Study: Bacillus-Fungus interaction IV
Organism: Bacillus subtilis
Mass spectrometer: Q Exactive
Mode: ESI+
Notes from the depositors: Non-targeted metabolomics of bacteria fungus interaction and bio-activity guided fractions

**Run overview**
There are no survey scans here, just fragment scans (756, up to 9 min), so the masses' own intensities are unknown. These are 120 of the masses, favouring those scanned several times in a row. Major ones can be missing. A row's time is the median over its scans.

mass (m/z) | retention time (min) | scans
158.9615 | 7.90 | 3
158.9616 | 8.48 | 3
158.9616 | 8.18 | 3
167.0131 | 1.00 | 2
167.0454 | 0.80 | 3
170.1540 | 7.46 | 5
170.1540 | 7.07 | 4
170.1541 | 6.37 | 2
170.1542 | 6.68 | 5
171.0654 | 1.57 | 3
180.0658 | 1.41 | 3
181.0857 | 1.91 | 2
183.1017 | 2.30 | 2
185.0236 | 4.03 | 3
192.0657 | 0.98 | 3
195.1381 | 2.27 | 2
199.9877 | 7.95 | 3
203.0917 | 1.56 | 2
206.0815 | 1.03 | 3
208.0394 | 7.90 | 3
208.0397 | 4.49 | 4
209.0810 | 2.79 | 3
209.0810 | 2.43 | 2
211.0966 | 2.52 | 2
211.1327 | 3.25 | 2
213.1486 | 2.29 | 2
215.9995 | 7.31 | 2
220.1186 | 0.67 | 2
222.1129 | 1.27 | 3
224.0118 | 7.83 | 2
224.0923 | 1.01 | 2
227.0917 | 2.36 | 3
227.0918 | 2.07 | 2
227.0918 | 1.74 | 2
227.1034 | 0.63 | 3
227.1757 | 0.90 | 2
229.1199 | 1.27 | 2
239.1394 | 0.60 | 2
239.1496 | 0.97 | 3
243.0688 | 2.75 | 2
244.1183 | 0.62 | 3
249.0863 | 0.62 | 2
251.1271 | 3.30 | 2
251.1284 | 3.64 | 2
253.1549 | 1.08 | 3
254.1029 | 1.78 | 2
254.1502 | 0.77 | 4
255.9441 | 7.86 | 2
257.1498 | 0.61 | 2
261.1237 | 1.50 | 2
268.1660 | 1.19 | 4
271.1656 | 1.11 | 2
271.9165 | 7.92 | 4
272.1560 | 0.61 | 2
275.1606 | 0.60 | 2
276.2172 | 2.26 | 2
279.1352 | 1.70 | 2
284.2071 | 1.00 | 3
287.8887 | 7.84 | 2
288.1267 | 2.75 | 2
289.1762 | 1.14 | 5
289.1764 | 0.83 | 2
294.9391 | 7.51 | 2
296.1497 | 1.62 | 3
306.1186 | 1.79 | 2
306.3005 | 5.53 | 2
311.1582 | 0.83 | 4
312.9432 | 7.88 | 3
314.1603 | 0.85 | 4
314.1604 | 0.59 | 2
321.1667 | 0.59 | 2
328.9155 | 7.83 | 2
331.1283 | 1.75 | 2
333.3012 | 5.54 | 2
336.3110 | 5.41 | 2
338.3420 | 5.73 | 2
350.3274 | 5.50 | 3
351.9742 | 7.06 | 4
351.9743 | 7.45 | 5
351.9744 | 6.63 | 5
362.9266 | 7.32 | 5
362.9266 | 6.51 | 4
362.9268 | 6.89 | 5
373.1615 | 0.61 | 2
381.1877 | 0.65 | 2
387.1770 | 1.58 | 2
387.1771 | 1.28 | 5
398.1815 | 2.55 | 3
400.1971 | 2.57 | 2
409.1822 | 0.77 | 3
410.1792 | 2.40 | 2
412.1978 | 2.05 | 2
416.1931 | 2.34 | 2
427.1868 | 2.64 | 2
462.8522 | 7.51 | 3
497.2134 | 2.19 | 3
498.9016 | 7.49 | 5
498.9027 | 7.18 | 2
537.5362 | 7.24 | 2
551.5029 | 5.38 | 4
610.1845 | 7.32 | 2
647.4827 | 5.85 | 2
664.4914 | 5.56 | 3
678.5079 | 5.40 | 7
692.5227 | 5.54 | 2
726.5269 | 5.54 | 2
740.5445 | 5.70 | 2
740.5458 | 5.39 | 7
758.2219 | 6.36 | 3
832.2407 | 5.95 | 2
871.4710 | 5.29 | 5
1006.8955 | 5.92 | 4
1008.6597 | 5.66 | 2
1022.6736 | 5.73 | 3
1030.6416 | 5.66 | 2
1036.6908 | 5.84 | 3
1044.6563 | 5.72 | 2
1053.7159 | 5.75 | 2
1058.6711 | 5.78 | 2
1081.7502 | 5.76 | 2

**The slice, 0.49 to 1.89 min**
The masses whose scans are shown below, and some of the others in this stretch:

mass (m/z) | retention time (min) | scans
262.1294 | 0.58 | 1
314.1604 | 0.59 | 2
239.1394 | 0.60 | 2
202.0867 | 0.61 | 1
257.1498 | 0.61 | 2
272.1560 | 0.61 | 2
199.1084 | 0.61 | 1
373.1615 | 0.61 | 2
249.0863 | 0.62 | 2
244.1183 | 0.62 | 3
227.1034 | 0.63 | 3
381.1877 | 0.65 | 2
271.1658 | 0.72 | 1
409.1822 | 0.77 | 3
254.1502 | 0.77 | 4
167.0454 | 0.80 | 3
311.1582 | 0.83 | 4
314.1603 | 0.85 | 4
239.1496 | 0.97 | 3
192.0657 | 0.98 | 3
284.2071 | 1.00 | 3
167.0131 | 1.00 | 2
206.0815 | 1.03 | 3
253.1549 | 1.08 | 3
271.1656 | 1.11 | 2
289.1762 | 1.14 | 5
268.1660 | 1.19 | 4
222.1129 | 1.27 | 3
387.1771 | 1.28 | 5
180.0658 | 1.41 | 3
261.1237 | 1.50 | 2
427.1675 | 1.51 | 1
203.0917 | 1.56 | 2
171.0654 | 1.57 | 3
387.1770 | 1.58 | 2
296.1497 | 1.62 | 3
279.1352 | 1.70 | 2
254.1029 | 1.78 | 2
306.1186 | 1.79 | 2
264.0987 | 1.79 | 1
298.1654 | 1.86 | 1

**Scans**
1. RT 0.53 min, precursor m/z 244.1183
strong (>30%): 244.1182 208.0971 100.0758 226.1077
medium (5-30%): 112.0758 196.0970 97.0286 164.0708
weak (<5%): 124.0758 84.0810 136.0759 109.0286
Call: Ion formula C11H18NO5+; adduct and structure open.
Annotated peaks:
m/z 244.1182 precursor
m/z 226.1077 C11H16NO4+
m/z 208.0971 C11H14NO3+
m/z 196.0970 C10H14NO3+
m/z 164.0708 C9H10NO2+
m/z 136.0759 C8H10NO+
m/z 124.0758 C7H10NO+
m/z 112.0758 C6H10NO+
m/z 100.0758 C5H10NO+
m/z 97.0286 C5H5O2+
m/z 84.0810 C5H10N+

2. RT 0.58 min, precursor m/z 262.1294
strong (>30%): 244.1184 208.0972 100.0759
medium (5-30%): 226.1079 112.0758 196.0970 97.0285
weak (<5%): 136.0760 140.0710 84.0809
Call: Likely formula C11H19NO6 ([M+H]+, ion C11H20NO6+). Class: Organooxygen compounds.
Candidates for C11H19NO6 [M+H]+, with the chance of each:
O=C1CCCCN1CC1(O)OC(CO)C(O)C1O (in silico): 12%
CC1CCC(=O)N1CC1(O)OCC(O)C(O)C1O: 7%
O=C1CCCCN1CC1(O)OCC(O)C(O)C1O (in silico): 5%
O=C1CCCCN1C1OC(CO)C(O)C(O)C1O: 5%
not listed: 71%
Annotated peaks:
m/z 244.1184 C11H18NO5+
m/z 226.1079 C11H16NO4+
m/z 208.0972 C11H14NO3+
m/z 196.0970 C10H14NO3+
m/z 112.0758 C6H10NO+
m/z 100.0759 C5H10NO+
m/z 97.0285 C5H5O2+

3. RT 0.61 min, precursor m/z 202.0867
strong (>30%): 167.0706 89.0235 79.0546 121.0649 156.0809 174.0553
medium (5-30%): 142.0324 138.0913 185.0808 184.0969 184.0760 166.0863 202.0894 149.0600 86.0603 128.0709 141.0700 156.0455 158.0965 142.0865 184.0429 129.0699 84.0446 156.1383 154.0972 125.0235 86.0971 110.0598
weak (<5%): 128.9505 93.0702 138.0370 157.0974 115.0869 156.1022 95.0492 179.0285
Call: Ion formula probably C12H12NO2+.

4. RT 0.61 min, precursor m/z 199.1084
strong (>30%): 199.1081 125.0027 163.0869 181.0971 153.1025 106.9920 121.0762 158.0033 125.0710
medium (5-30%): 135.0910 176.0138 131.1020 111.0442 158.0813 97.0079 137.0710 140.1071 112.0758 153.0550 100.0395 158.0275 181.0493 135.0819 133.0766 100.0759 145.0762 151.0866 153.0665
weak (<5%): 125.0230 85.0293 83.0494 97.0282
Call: Likely formula C9H14N2O3 ([M+H]+, ion C9H15N2O3+).
Candidates for C9H14N2O3 [M+H]+, with the chance of each:
2-Methyl-3-(2',3',4'-trihydroxybutyl)pyrazine, Cc1nccnc1CC(O)C(O)CO: 13%
not listed: 87%
Annotated peaks:
m/z 199.1081 precursor
m/z 181.0971 C9H13N2O2+
m/z 163.0869 C9H11N2O+
m/z 158.0813 C7H12NO3+
m/z 153.1025 C8H13N2O+
m/z 153.0665 C7H9N2O2+
m/z 153.0550 C8H9O3+
m/z 151.0866 C8H11N2O+
m/z 145.0762 C9H9N2+
m/z 140.1071 C8H14NO+
m/z 137.0710 C7H9N2O+
m/z 135.0910 C8H11N2+
m/z 133.0766 C8H9N2+
m/z 125.0710 C6H9N2O+
m/z 125.0230 C6H5O3+
m/z 121.0762 C7H9N2+
m/z 112.0758 C6H10NO+
m/z 111.0442 C6H7O2+
m/z 100.0759 C5H10NO+
m/z 100.0395 C4H6NO2+
m/z 97.0282 C5H5O2+
m/z 85.0293 C4H5O2+
m/z 83.0494 C5H7O+

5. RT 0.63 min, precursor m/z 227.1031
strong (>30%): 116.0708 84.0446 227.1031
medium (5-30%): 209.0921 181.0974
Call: Ion formula C10H15N2O4+; adduct and structure open. Class: Carboxylic acids and derivatives.
Annotated peaks:
m/z 227.1031 precursor
m/z 209.0921 C10H13N2O3+
m/z 181.0974 C9H13N2O2+
m/z 116.0708 C5H10NO2+
m/z 84.0446 C4H6NO+

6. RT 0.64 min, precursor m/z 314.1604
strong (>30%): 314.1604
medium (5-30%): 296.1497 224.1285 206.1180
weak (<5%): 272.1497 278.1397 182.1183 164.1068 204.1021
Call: Likely formula C15H23NO6 ([M+H]+, ion C15H24NO6+).
Annotated peaks:
m/z 314.1604 precursor
m/z 296.1497 C15H22NO5+
m/z 278.1397 C15H20NO4+
m/z 272.1497 C13H22NO5+
m/z 224.1285 C12H18NO3+
m/z 206.1180 C12H16NO2+
m/z 204.1021 C12H14NO2+
m/z 182.1183 C10H16NO2+
m/z 164.1068 C10H14NO+

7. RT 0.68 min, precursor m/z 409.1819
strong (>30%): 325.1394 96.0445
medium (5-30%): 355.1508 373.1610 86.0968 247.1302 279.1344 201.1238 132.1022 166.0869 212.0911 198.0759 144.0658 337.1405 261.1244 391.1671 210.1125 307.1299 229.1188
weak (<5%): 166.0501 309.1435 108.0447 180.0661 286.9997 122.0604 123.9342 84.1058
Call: Likely formula C16H28N2O10 ([M+H]+, ion C16H29N2O10+).
Candidates for C16H28N2O10 [M+H]+, with the chance of each:
N-(1-deoxyfructos-1-yl)-isoleucyl-aspartate, CCC(C)C(NCC1(O)OCC(O)C(O)C1O)C(=O)NC(CC(=O)O)C(=O)O: 11%
CC(C)CC(NC(=O)C(CC(=O)O)NCC(=O)C(O)C(O)C(O)CO)C(=O)O (in silico): 7%
not listed: 82%
Annotated peaks:
m/z 373.1610 C16H25N2O8+
m/z 355.1508 C16H23N2O7+
m/z 337.1405 C16H21N2O6+
m/z 325.1394 C15H21N2O6+
m/z 309.1435 C15H21N2O5+
m/z 307.1299 C15H19N2O5+
m/z 279.1344 C14H19N2O4+
m/z 261.1244 C14H17N2O3+
m/z 247.1302 C10H19N2O5+
m/z 229.1188 C10H17N2O4+
m/z 212.0911 C10H14NO4+
m/z 210.1125 C11H16NO3+
m/z 201.1238 C9H17N2O3+
m/z 198.0759 C9H12NO4+
m/z 180.0661 C9H10NO3+
m/z 166.0869 C9H12NO2+
m/z 166.0501 C8H8NO3+
m/z 144.0658 C6H10NO3+
m/z 132.1022 C6H14NO2+
m/z 108.0447 C6H6NO+
m/z 96.0445 C5H6NO+
m/z 86.0968 C5H12N+

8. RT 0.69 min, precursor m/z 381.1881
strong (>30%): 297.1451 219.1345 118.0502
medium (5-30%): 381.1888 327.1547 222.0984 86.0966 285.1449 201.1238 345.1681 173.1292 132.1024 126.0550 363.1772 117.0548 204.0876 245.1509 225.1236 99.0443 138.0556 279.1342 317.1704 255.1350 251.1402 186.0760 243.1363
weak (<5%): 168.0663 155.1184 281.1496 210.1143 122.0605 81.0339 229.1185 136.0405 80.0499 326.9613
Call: Likely formula C15H28N2O9 ([M+H]+, ion C15H29N2O9+).
Candidates for C15H28N2O9 [M+H]+, with the chance of each:
CC(C)CC(NC(=O)C(CO)NCC(=O)C(O)C(O)C(O)CO)C(=O)O (in silico): 10%
not listed: 90%
Annotated peaks:
m/z 381.1888 precursor
m/z 363.1772 C15H27N2O8+
m/z 345.1681 C15H25N2O7+
m/z 327.1547 C15H23N2O6+
m/z 317.1704 C14H25N2O6+
m/z 297.1451 C14H21N2O5+
m/z 285.1449 C13H21N2O5+
m/z 281.1496 C14H21N2O4+
m/z 279.1342 C14H19N2O4+
m/z 255.1350 C12H19N2O4+
m/z 251.1402 C13H19N2O3+
m/z 245.1509 C11H21N2O4+
m/z 222.0984 C8H16NO6+
m/z 219.1345 C9H19N2O4+
m/z 204.0876 C8H14NO5+
m/z 201.1238 C9H17N2O3+
m/z 186.0760 C8H12NO4+
m/z 173.1292 C8H17N2O2+
m/z 168.0663 C8H10NO3+
m/z 155.1184 C8H15N2O+
m/z 138.0556 C7H8NO2+
m/z 132.1024 C6H14NO2+
m/z 126.0550 C6H8NO2+
m/z 122.0605 C7H8NO+
m/z 118.0502 C4H8NO3+
m/z 117.0548 C5H9O3+
m/z 99.0443 C5H7O2+
m/z 86.0966 C5H12N+
m/z 81.0339 C5H5O+

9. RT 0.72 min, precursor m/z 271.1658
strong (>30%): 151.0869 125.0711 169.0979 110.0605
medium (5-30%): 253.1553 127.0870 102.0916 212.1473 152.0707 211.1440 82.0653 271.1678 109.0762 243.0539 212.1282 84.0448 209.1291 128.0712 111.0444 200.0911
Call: Ion formula C13H23N2O4+; adduct and structure open.
Annotated peaks:
m/z 271.1678 precursor
m/z 253.1553 C13H21N2O3+
m/z 212.1282 C11H18NO3+
m/z 211.1440 C11H19N2O2+
m/z 209.1291 C11H17N2O2+
m/z 200.0911 C9H14NO4+
m/z 169.0979 C8H13N2O2+
m/z 152.0707 C8H10NO2+
m/z 151.0869 C8H11N2O+
m/z 128.0712 C6H10NO2+
m/z 127.0870 C6H11N2O+
m/z 125.0711 C6H9N2O+
m/z 111.0444 C6H7O2+
m/z 110.0605 C6H8NO+
m/z 109.0762 C6H9N2+
m/z 102.0916 C5H12NO+
m/z 84.0448 C4H6NO+
m/z 82.0653 C5H8N+

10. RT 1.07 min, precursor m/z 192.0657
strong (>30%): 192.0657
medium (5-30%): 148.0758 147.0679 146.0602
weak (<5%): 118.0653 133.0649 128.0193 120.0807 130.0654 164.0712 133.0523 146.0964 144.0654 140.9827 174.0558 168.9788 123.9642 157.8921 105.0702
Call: Ion formula C10H10NO3+; adduct and structure open.
Annotated peaks:
m/z 192.0657 precursor
m/z 164.0712 C9H10NO2+
m/z 148.0758 C9H10NO+
m/z 147.0679 C9H9NO+•
m/z 146.0602 C9H8NO+
m/z 133.0649 C9H9O+
m/z 130.0654 C9H8N+
m/z 120.0807 C8H10N+
m/z 118.0653 C8H8N+

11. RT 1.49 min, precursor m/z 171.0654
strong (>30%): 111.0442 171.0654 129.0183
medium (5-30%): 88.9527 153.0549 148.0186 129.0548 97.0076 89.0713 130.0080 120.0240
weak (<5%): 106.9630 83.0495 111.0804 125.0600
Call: Likely formula C8H10O4 ([M+H]+, ion C8H11O4+).
Annotated peaks:
m/z 171.0654 precursor
m/z 153.0549 C8H9O3+
m/z 129.0548 C6H9O3+
m/z 129.0183 C5H5O4+
m/z 111.0442 C6H7O2+
m/z 83.0495 C5H7O+

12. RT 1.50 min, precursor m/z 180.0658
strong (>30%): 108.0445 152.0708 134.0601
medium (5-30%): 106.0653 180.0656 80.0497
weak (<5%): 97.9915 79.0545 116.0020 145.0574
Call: Ion formula C9H10NO3+; adduct and structure open.
Candidates, with the chance of each:
2-[2-formyl-5-(hydroxymethyl)pyrrol-1-yl]propanoic acid, CC(C(=O)O)n1c(C=O)ccc1CO as [M+H-H2O]+ (in silico): 17%
CC1C(=O)OCc2ccc(C=O)n21 as [M+H]+: 4%
not listed: 79%
Annotated peaks:
m/z 180.0656 precursor
m/z 152.0708 C8H10NO2+
m/z 134.0601 C8H8NO+
m/z 108.0445 C6H6NO+
m/z 106.0653 C7H8N+
m/z 80.0497 C5H6N+
m/z 79.0545 C6H7+

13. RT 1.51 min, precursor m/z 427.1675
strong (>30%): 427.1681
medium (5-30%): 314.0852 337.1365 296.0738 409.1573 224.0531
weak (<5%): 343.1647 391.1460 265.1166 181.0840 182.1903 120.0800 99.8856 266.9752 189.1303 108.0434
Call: Neutral losses: H2O to 409.1573, 2 H2O to 391.1460, C6H10O5 to 265.1166.

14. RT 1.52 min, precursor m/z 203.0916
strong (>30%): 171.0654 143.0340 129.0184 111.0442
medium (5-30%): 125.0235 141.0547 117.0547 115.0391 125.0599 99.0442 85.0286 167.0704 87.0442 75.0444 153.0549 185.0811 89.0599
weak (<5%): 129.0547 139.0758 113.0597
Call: Likely formula C9H14O5 ([M+H]+, ion C9H15O5+).
Annotated peaks:
m/z 185.0811 C9H13O4+
m/z 171.0654 C8H11O4+
m/z 167.0704 C9H11O3+
m/z 153.0549 C8H9O3+
m/z 143.0340 C6H7O4+
m/z 141.0547 C7H9O3+
m/z 129.0547 C6H9O3+
m/z 129.0184 C5H5O4+
m/z 125.0599 C7H9O2+
m/z 125.0235 C6H5O3+
m/z 117.0547 C5H9O3+
m/z 115.0391 C5H7O3+
m/z 111.0442 C6H7O2+
m/z 99.0442 C5H7O2+
m/z 89.0599 C4H9O2+
m/z 87.0442 C4H7O2+
m/z 85.0286 C4H5O2+
m/z 75.0444 C3H7O2+

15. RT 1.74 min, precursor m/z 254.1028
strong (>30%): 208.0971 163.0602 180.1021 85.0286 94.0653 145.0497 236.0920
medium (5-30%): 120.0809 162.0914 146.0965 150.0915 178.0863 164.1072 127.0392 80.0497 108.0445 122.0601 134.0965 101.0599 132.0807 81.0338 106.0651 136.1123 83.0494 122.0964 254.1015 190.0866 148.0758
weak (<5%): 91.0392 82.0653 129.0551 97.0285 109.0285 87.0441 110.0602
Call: Likely formula C12H15NO5 ([M+H]+, ion C12H16NO5+).
Candidates for C12H15NO5 [M+H]+, with the chance of each:
O=Cc1ccc(CO)n1CCCCC(=O)C(=O)O (in silico): 7%
2-(2-formylpyrrol-1-yl)heptanedioic acid, O=Cc1cccn1C(CCCCC(=O)O)C(=O)O: 4%
not listed: 89%
Annotated peaks:
m/z 254.1015 precursor
m/z 236.0920 C12H14NO4+
m/z 208.0971 C11H14NO3+
m/z 190.0866 C11H12NO2+
m/z 180.1021 C10H14NO2+
m/z 178.0863 C10H12NO2+
m/z 164.1072 C10H14NO+
m/z 163.0602 C6H11O5+
m/z 162.0914 C10H12NO+
m/z 150.0915 C9H12NO+
m/z 148.0758 C9H10NO+
m/z 146.0965 C10H12N+
m/z 145.0497 C6H9O4+
m/z 136.1123 C9H14N+
m/z 134.0965 C9H12N+
m/z 132.0807 C9H10N+
m/z 129.0551 C6H9O3+
m/z 127.0392 C6H7O3+
m/z 122.0964 C8H12N+
m/z 122.0601 C7H8NO+
m/z 120.0809 C8H10N+
m/z 108.0445 C6H6NO+
m/z 106.0651 C7H8N+
m/z 101.0599 C5H9O2+
m/z 94.0653 C6H8N+
m/z 91.0392 C3H7O3+
m/z 85.0286 C4H5O2+
m/z 83.0494 C5H7O+
m/z 82.0653 C5H8N+
m/z 81.0338 C5H5O+
m/z 80.0497 C5H6N+

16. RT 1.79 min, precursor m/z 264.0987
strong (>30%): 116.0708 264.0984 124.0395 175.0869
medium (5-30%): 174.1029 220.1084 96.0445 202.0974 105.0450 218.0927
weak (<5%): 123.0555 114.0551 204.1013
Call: Likely formula C12H13N3O4 ([M+H]+, ion C12H14N3O4+). Class: Carboxylic acids and derivatives.
Candidates for C12H13N3O4 [M+H]+, with the chance of each:
O=C(NC(=O)N1CCCC1C(=O)O)c1ccccn1 (in silico): 11%
not listed: 89%
Annotated peaks:
m/z 264.0984 precursor
m/z 220.1084 C11H14N3O2+
m/z 218.0927 C11H12N3O2+
m/z 202.0974 C11H12N3O+
m/z 175.0869 C10H11N2O+
m/z 174.1029 C10H12N3+
m/z 124.0395 C6H6NO2+
m/z 116.0708 C5H10NO2+
m/z 105.0450 C6H5N2+
m/z 96.0445 C5H6NO+

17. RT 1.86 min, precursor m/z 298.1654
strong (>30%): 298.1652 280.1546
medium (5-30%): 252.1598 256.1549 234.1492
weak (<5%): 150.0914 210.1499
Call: Likely formula C15H23NO5 ([M+H]+, ion C15H24NO5+).
Annotated peaks:
m/z 298.1652 precursor
m/z 280.1546 C15H22NO4+
m/z 256.1549 C13H22NO4+
m/z 252.1598 C14H22NO3+
m/z 234.1492 C14H20NO2+
m/z 210.1499 C12H20NO2+
m/z 150.0914 C9H12NO+

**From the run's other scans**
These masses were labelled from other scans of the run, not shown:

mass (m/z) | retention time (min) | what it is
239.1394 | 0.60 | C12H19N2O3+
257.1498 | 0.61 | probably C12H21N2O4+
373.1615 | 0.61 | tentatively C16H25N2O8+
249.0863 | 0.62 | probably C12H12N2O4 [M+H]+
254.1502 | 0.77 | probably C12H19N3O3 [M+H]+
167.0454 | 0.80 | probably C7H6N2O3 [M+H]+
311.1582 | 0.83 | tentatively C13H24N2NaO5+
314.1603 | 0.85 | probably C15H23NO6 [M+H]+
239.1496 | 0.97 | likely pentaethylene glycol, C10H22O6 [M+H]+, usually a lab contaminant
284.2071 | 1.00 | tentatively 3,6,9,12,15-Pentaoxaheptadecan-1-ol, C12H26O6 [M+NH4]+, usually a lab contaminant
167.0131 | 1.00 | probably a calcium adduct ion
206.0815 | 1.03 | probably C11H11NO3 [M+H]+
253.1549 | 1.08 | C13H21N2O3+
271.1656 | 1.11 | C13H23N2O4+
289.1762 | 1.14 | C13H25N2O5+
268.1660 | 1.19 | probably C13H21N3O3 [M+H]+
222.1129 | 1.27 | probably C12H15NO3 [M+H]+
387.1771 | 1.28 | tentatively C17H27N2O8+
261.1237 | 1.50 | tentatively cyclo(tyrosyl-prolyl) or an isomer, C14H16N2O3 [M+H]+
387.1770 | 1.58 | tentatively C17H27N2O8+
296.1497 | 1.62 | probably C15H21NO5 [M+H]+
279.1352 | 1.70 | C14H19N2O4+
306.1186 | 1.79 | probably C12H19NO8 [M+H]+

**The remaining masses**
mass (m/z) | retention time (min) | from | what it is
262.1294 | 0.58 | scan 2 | probably C11H19NO6 [M+H]+
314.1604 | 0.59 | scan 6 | probably C15H23NO6 [M+H]+
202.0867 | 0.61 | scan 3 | tentatively C12H12NO2+
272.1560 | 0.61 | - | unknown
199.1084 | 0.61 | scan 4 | probably C9H14N2O3 [M+H]+
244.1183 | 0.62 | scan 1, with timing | probably [M+H-H2O]+ of the molecule that gives 262.1294 (C11H19NO6)
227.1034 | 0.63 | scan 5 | C10H15N2O4+
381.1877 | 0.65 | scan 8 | probably C15H28N2O9 [M+H]+
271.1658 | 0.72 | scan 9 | C13H23N2O4+
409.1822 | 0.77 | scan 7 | probably C16H28N2O10 [M+H]+
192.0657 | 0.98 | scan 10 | C10H10NO3+
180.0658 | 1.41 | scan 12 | C9H10NO3+
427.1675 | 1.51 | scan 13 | unknown
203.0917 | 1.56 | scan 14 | probably C9H14O5 [M+H]+
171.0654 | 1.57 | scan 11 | probably C8H10O4 [M+H]+
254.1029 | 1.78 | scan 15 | probably C12H15NO5 [M+H]+
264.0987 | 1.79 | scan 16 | probably C12H13N3O4 [M+H]+
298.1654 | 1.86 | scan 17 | probably C15H23NO5 [M+H]+

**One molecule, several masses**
- At 0.58 min, 2 masses probably come from one molecule, C11H19NO6: 262.1294 [M+H]+ and 244.1183 [M+H-H2O]+.